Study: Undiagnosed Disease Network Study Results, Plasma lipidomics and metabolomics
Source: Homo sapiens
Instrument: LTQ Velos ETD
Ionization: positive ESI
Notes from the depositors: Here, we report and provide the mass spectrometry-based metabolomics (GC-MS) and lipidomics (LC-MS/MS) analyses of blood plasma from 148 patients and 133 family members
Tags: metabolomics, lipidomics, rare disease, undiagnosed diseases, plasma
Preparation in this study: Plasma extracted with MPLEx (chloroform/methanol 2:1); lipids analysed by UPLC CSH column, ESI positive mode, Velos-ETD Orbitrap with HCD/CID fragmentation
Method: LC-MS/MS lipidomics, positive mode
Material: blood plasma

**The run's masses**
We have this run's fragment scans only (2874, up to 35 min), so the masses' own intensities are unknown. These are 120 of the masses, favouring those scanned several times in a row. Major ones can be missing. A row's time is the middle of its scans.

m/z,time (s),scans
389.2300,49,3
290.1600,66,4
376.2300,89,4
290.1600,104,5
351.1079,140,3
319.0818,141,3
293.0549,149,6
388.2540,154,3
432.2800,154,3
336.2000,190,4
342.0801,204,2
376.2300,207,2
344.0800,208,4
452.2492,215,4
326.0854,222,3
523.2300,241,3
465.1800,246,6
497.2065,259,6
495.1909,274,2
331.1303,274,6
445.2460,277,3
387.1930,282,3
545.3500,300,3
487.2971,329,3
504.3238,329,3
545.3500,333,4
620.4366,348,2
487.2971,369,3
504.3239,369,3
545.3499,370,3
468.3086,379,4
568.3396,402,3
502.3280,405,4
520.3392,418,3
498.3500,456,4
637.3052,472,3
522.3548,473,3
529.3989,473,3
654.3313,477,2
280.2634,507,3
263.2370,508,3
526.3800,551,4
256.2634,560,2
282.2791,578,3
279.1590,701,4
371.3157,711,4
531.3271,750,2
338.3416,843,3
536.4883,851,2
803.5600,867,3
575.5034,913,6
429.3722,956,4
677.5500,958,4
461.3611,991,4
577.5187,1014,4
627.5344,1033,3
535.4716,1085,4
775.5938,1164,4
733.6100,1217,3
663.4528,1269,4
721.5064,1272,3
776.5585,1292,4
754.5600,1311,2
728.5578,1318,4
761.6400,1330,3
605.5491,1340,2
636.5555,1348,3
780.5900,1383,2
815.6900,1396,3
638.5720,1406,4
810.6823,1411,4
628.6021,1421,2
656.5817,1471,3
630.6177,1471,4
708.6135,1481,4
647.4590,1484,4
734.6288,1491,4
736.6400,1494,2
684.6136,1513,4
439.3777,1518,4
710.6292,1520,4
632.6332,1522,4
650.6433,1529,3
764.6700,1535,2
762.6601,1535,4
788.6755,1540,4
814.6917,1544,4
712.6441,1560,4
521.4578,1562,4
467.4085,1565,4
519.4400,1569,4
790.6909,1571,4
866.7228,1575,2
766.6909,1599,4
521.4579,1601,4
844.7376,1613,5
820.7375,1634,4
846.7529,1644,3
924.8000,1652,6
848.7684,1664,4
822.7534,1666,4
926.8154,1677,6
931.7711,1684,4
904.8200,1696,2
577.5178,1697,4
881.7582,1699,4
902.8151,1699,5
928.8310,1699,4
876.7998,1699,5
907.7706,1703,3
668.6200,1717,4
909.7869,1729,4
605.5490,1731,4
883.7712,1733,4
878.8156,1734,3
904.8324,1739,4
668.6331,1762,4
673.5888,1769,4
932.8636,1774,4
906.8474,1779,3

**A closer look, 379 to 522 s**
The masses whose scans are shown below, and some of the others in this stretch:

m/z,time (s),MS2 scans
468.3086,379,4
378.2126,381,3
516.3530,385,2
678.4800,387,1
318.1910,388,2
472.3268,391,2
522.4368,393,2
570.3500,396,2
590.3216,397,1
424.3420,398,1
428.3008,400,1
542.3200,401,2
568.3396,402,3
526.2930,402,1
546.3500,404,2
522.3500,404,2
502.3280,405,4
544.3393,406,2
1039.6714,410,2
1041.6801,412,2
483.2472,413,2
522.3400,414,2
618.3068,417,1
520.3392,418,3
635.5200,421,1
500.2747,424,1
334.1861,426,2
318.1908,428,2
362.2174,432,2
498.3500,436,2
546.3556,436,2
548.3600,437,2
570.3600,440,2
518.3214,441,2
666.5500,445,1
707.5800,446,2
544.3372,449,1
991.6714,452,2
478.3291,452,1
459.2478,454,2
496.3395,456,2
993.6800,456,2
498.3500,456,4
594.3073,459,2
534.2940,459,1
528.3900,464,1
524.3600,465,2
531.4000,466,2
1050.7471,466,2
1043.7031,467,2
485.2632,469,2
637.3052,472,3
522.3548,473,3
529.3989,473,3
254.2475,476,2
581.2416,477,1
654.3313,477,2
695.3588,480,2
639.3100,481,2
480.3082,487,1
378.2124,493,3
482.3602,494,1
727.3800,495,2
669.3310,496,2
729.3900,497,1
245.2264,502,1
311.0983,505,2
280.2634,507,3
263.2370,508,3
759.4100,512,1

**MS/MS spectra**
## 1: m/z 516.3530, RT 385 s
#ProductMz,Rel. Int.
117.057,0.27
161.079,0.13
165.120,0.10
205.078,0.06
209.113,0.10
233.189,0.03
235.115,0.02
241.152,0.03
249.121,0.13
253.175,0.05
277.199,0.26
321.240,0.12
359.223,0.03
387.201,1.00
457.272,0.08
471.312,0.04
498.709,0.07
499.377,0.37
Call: Ion formula C27H50NO8+; adduct and structure open. This scan alone may not settle the call.
Fragment ions:
m/z 387.201 C19H31O8+

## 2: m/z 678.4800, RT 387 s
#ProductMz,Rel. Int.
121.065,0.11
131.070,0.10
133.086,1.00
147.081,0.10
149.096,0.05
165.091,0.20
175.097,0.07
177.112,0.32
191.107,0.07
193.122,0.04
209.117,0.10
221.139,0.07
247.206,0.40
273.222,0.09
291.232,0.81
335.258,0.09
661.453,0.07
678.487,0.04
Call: Tentatively CCCCCCCCCc1ccc(OCCOCCOCCOCCOCCOCCOCCOCCOCCOCCO)cc1 or a related isomer (C35H64O11, [M+NH4]+). Likely class: Phenol ethers.
Possible structures for C35H64O11 [M+NH4]+ (probability):
CCCCCCCCCc1ccc(OCCOCCOCCOCCOCCOCCOCCOCCOCCOCCO)cc1 (0.34)
CC(C)CC(C)CC(C)c1ccc(OCCOCCOCCOCCOCCOCCOCCOCCOCCOCCO)cc1 (0.06)
CCC(C)CCC(CC)c1ccc(OCCOCCOCCOCCOCCOCCOCCOCCOCCOCCO)cc1 (0.06)
CCCCCCC(C)(C)c1ccc(OCCOCCOCCOCCOCCOCCOCCOCCOCCOCCO)cc1 (0.04)
CC(C)CCCCCCc1ccc(OCCOCCOCCOCCOCCOCCOCCOCCOCCOCCO)cc1 (0.03)
none of these (0.47)
Fragment ions:
m/z 121.065 C8H9O+
m/z 131.070 C6H11O3+
m/z 133.086 C6H13O3+
m/z 147.081 C10H11O+
m/z 149.096 C10H13O+
m/z 165.091 C10H13O2+
m/z 175.097 C8H15O4+
m/z 177.112 C8H17O4+
m/z 191.107 C12H15O2+
m/z 193.122 C12H17O2+
m/z 209.117 C12H17O3+
m/z 221.139 C10H21O5+
m/z 247.206 C17H27O+
m/z 273.222 C19H29O+
m/z 291.232 C19H31O2+
m/z 335.258 C21H35O3+
m/z 661.453 C35H65O11+ (loss of NH3)

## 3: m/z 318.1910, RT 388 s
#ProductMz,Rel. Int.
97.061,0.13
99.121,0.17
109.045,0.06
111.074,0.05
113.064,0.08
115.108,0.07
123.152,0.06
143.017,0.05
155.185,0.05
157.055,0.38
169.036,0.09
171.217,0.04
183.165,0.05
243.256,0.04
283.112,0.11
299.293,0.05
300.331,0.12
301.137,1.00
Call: Ion formula C15H28NO6+; adduct and structure open. This scan alone may not settle the call. Some main peaks are unassigned, so the spectrum may be mixed.

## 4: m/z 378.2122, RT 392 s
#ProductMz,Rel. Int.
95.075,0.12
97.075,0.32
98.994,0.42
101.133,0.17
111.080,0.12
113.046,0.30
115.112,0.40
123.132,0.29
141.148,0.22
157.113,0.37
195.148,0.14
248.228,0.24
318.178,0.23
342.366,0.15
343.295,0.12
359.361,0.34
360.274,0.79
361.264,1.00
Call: By mass alone: 115.112 C7H15O+.

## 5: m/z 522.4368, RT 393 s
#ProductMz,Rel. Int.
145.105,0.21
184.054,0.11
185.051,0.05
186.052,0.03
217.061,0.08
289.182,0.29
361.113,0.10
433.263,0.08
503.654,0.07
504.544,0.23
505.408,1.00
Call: Ranked ion formulas (unconfirmed): C28H60NO7+ 0.26.

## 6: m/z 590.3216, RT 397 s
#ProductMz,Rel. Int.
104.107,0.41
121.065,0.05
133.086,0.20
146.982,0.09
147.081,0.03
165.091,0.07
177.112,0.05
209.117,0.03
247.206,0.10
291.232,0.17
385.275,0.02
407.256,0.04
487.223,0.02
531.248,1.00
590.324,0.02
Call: A weak lead: LPC 22:6, C30H50NO7P, [M+Na]+.
Fragment ions:
m/z 104.107 C5H14NO+
m/z 121.065 C8H9O+
m/z 146.982 C2H5NaO4P+
m/z 165.091 C10H13O2+
m/z 247.206 C17H27O+
m/z 291.232 C19H31O2+
m/z 531.248 C27H41NaO7P+ (loss of C3H9N)
m/z 590.324 C30H50NNaO7P+ precursor

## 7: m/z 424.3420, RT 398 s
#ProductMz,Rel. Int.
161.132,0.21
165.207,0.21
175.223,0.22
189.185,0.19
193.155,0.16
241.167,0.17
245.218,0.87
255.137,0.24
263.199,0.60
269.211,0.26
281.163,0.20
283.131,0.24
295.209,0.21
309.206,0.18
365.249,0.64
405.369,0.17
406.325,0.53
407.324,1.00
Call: Tentative composition C25H46NO4+. This scan alone may not settle the call. Some main peaks are unassigned, so the spectrum may be mixed.

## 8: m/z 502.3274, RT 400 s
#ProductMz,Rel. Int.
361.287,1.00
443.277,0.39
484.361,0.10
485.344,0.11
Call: Tentative composition C26H49NO6P+. This scan alone may not settle the call.
Fragment ions:
m/z 361.287 C20H42O3P+

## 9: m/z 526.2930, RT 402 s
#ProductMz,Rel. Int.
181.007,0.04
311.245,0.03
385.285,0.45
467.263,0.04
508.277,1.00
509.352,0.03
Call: Tentative composition C27H45NO7P+. This scan alone may not settle the call.

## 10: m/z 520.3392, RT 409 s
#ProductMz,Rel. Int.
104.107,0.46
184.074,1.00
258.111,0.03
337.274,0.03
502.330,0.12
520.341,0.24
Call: LPC 18:2, C26H50NO7P, [M+H]+; lysophosphatidylcholine by its class-specific fragments. Double-bond position and branching are not determined.
Fragment ions:
m/z 104.107 C5H14NO+
m/z 184.074 C5H15NO4P+
m/z 502.330 C26H49NO6P+ (loss of H2O)
m/z 520.341 C26H51NO7P+ precursor

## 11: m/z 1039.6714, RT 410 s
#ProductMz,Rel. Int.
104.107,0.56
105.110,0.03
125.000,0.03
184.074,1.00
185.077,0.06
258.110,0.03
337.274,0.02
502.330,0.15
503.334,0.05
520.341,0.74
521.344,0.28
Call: Tentative composition C52H101N2O14P2+.
Fragment ions:
m/z 104.107 C5H14NO+
m/z 184.074 C5H15NO4P+

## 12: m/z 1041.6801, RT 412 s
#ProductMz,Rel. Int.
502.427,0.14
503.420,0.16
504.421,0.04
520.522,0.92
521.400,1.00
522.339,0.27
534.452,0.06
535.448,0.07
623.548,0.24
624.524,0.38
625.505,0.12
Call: Tentative composition C52H101N2O14P2+. What was isolated is the M+2 isotope of that ion.

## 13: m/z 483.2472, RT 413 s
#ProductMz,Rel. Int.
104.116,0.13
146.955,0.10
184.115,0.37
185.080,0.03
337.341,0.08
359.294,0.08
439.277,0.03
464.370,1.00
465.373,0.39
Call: Tentative composition C23H41NaO7P+. Another ion of the same compound would help confirm this. Some main peaks are unassigned, so the spectrum may be mixed.

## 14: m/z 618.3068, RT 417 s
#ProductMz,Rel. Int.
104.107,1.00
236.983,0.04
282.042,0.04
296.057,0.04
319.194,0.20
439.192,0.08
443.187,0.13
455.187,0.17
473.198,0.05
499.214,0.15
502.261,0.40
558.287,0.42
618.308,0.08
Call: Losses from the precursor: C2H4O2 to 558.287. By mass alone: 104.107 C5H14NO+.

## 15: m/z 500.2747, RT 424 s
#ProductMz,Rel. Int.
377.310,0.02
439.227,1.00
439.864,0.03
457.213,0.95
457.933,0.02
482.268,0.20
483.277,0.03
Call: Ion formula C23H44NNaO7P+; adduct and structure open. This scan alone may not settle the call. Some main peaks are unassigned, so the spectrum may be mixed.

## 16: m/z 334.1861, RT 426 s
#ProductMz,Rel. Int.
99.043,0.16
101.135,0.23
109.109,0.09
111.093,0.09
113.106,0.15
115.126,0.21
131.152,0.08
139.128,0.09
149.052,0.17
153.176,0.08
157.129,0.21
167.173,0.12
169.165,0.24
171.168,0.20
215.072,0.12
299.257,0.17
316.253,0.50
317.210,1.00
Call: Tentative composition C15H28NO7+. This scan alone may not settle the call. Some main peaks are unassigned, so the spectrum may be mixed.

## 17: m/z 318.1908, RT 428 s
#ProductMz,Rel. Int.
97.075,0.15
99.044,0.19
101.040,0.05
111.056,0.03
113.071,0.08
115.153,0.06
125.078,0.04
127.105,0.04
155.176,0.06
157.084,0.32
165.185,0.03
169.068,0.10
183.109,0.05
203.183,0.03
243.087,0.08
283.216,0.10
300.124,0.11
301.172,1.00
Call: Ion formula C15H28NO6+; adduct and structure open. This scan alone may not settle the call. Some main peaks are unassigned, so the spectrum may be mixed.

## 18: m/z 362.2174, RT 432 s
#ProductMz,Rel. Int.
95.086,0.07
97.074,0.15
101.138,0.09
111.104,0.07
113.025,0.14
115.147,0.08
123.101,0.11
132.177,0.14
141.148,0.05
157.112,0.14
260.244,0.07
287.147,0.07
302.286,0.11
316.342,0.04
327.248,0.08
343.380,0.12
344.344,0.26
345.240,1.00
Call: Ion formula C17H32NO7+; adduct and structure open. This scan alone may not settle the call. Some main peaks are unassigned, so the spectrum may be mixed.

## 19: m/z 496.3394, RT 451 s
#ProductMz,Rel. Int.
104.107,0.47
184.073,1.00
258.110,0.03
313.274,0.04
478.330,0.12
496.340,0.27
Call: Lipid: LPC 16:0 (C24H50NO7P, [M+H]+).
Fragment ions:
m/z 104.107 C5H14NO+
m/z 184.073 C5H15NO4P+
m/z 313.274 C19H37O3+
m/z 478.330 C24H49NO6P+ (loss of H2O)
m/z 496.340 C24H51NO7P+ precursor

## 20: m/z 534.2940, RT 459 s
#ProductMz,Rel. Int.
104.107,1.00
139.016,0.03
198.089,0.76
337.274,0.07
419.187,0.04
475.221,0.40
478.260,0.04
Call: Elutes with scan 19, and the two masses fit one molecule, C24H50NO7P, as [M+H]+ there and [M+K]+ here. Probably LPC 16:0, C24H50NO7P, as [M+K]+.
Fragment ions:
m/z 104.107 C5H14NO+
m/z 337.274 C21H37O3+
m/z 475.221 C21H41KO7P+ (loss of C3H9N)

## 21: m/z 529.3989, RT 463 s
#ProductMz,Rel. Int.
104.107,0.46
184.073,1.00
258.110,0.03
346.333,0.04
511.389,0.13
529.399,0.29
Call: Losses from the precursor: H2O to 511.389. Ranked ion formulas (unconfirmed): C32H53N2O4+ 0.82; C25H58N2O7P+ 0.16. The first would be C32H52N2O4 as [M+H]+. If C32H53N2O4+: fragment formulas: 511.389 C32H51N2O3+, 104.107 C5H14NO+.

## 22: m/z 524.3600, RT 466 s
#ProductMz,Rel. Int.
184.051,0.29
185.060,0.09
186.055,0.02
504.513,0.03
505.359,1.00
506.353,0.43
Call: Tentative composition C26H53NO7P+. What was isolated is the M+2 isotope of that ion.

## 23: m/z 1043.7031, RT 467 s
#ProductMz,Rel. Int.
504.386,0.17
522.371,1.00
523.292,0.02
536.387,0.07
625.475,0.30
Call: Ion formula C52H105N2O14P2+; adduct and structure open. This scan alone may not settle the call. Some main peaks are unassigned, so the spectrum may be mixed.

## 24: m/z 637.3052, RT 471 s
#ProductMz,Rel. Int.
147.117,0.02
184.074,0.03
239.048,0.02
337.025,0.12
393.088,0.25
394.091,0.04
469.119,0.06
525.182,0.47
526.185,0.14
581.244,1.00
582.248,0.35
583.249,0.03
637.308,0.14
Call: Tentative composition C33H51O8P2+.
Possible structures for C33H50O8P2 [M+H]+ (probability):
CC(C)(C)c1ccc(OP2(=O)OCC3(CO2)COP(=O)(Oc2ccc(C(C)(C)C)cc2C(C)(C)C)OC3)c(C(C)(C)C)c1 (0.47)
none of these (0.53)
Fragment ions:
m/z 393.088 C15H23O8P2+
m/z 469.119 C21H27O8P2+
m/z 525.182 C25H35O8P2+
m/z 581.244 C29H43O8P2+ (loss of C4H8)
m/z 637.308 C33H51O8P2+ precursor

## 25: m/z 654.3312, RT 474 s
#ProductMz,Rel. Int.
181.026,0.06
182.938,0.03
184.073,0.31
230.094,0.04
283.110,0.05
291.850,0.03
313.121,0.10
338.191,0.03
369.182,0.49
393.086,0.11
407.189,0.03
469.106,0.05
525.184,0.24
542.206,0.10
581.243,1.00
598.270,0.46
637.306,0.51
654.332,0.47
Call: Tentative composition C33H54NO8P2+. This scan alone may not settle the call.
Fragment ions:
m/z 181.026 C5H10O5P+
m/z 184.073 C5H15NO4P+
m/z 283.110 C14H20O4P+
m/z 313.121 C15H22O5P+
m/z 369.182 C19H30O5P+
m/z 393.086 C15H23O8P2+
m/z 542.206 C25H38NO8P2+
m/z 581.243 C29H43O8P2+ (loss of C4H11N)
m/z 598.270 C29H46NO8P2+ (loss of C4H8)
m/z 637.306 C33H51O8P2+ (loss of NH3)
m/z 654.332 C33H54NO8P2+ precursor

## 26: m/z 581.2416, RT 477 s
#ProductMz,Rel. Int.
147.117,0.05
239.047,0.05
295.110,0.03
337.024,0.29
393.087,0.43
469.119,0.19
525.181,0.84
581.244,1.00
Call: Losses from the precursor: C4H8 to 525.181. By mass alone: 147.117 C11H15+. Ranked ion formulas (unconfirmed): C29H43O8P2+ 0.15.

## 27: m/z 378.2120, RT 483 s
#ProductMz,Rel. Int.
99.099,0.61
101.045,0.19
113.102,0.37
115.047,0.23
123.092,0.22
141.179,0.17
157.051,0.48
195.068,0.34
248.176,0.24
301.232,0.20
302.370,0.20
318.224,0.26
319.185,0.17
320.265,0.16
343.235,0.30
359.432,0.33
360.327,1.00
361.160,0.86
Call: Tentative composition C17H32NO8+. This scan alone may not settle the call. Some main peaks are unassigned, so the spectrum may be mixed.

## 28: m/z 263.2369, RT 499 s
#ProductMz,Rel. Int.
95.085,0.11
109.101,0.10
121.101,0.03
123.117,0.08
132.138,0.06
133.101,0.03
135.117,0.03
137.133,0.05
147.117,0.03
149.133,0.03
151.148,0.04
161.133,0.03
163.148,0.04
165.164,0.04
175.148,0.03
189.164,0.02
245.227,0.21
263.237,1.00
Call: Ion formula C18H31O+; adduct and structure open.
Fragment ions:
m/z 95.085 C7H11+
m/z 109.101 C8H13+
m/z 121.101 C9H13+
m/z 123.117 C9H15+
m/z 133.101 C10H13+
m/z 135.117 C10H15+
m/z 137.133 C10H17+
m/z 147.117 C11H15+
m/z 149.133 C11H17+
m/z 151.148 C11H19+
m/z 161.133 C12H17+
m/z 163.148 C12H19+
m/z 165.164 C12H21+ (loss of C6H10O)
m/z 175.148 C13H19+ (loss of C5H12O)
m/z 189.164 C14H21+ (loss of C4H10O)
m/z 245.227 C18H29+ (loss of H2O)
m/z 263.237 C18H31O+ precursor

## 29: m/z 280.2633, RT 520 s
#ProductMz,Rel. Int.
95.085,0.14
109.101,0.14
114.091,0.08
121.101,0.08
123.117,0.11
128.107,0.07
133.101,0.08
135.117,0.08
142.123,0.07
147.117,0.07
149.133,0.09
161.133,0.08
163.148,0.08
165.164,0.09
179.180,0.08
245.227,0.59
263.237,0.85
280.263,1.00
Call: Ion formula C18H34NO+; adduct and structure open. Likely class: Fatty Acyls.
Fragment ions:
m/z 95.085 C7H11+
m/z 109.101 C8H13+
m/z 114.091 C6H12NO+
m/z 121.101 C9H13+
m/z 123.117 C9H15+
m/z 128.107 C7H14NO+
m/z 133.101 C10H13+
m/z 135.117 C10H15+
m/z 142.123 C8H16NO+
m/z 147.117 C11H15+
m/z 149.133 C11H17+
m/z 163.148 C12H19+
m/z 165.164 C12H21+
m/z 179.180 C13H23+
m/z 245.227 C18H29+ (loss of H2O + NH3)
m/z 263.237 C18H31O+ (loss of NH3)
m/z 280.263 C18H34NO+ precursor

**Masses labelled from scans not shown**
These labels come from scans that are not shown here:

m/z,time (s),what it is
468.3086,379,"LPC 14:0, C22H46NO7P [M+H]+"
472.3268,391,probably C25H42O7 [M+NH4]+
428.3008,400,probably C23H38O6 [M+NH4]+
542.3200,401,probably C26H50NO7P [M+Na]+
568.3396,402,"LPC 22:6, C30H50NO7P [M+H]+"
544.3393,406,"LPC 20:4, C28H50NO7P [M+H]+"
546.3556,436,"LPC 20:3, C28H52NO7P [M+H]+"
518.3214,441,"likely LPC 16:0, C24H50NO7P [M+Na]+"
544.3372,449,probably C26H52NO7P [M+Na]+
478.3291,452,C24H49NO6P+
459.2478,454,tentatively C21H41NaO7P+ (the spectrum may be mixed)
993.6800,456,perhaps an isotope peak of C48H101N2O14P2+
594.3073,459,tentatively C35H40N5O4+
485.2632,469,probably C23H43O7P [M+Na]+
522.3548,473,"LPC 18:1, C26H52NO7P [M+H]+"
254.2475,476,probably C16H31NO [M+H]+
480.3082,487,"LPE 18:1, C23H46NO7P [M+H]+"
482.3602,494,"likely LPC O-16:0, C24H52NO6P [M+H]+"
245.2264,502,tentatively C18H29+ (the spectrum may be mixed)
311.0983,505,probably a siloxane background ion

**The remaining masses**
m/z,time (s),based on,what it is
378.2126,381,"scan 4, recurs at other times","unknown (perhaps background, or a peak's tail)"
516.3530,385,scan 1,probably C27H50NO8+
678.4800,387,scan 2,"tentatively CCCCCCCCCc1ccc(OCCOCCOCCOCCOCCOCCOCCOCCOCCOCCO)cc1 or an isomer, C35H64O11 [M+NH4]+, usually a lab contaminant"
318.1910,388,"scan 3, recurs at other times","probably C15H28NO6+ (the spectrum may be mixed) (perhaps background, or a peak's tail)"
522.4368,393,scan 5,unknown
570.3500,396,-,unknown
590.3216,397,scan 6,"tentatively LPC 22:6, C30H50NO7P [M+Na]+"
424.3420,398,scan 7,tentatively C25H46NO4+ (the spectrum may be mixed)
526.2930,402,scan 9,tentatively C27H45NO7P+
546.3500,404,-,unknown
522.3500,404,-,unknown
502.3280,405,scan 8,tentatively C26H49NO6P+
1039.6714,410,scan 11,tentatively C52H101N2O14P2+
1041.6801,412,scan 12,perhaps an isotope peak of C52H101N2O14P2+
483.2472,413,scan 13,tentatively C23H41NaO7P+ (the spectrum may be mixed)
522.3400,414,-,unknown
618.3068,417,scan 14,unknown
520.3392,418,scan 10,"LPC 18:2, C26H50NO7P [M+H]+"
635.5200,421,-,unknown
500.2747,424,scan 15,probably C23H44NNaO7P+ (the spectrum may be mixed)
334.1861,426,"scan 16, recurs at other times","tentatively C15H28NO7+ (the spectrum may be mixed) (perhaps background, or a peak's tail)"
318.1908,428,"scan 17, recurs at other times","probably C15H28NO6+ (the spectrum may be mixed) (perhaps background, or a peak's tail)"
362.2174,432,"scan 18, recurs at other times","probably C17H32NO7+ (the spectrum may be mixed) (perhaps background, or a peak's tail)"
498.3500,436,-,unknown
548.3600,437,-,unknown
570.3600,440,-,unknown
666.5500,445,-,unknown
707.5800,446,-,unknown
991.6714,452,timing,probably [2M+H]+ of the molecule that gives 496.3395 (LPC 16:0)
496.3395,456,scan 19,"LPC 16:0, C24H50NO7P [M+H]+"
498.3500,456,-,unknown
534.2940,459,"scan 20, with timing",probably [M+K]+ of the molecule that gives 496.3395 (LPC 16:0)
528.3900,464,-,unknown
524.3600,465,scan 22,perhaps an isotope peak of C26H53NO7P+
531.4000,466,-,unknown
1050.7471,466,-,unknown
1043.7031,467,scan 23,probably C52H105N2O14P2+ (the spectrum may be mixed)
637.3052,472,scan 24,tentatively C33H51O8P2+
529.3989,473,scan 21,unknown
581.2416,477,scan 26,unknown
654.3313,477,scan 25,tentatively C33H54NO8P2+
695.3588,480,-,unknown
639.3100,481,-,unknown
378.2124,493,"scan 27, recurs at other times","tentatively C17H32NO8+ (the spectrum may be mixed) (perhaps background, or a peak's tail)"
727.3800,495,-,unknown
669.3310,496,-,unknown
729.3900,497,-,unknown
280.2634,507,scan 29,C18H34NO+
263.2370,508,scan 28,C18H31O+
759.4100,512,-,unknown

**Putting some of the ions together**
- At 456 s, 3 masses probably come from one molecule, LPC 16:0 (C24H50NO7P): 496.3395 [M+H]+, 534.2940 [M+K]+ and 991.6714 [2M+H]+.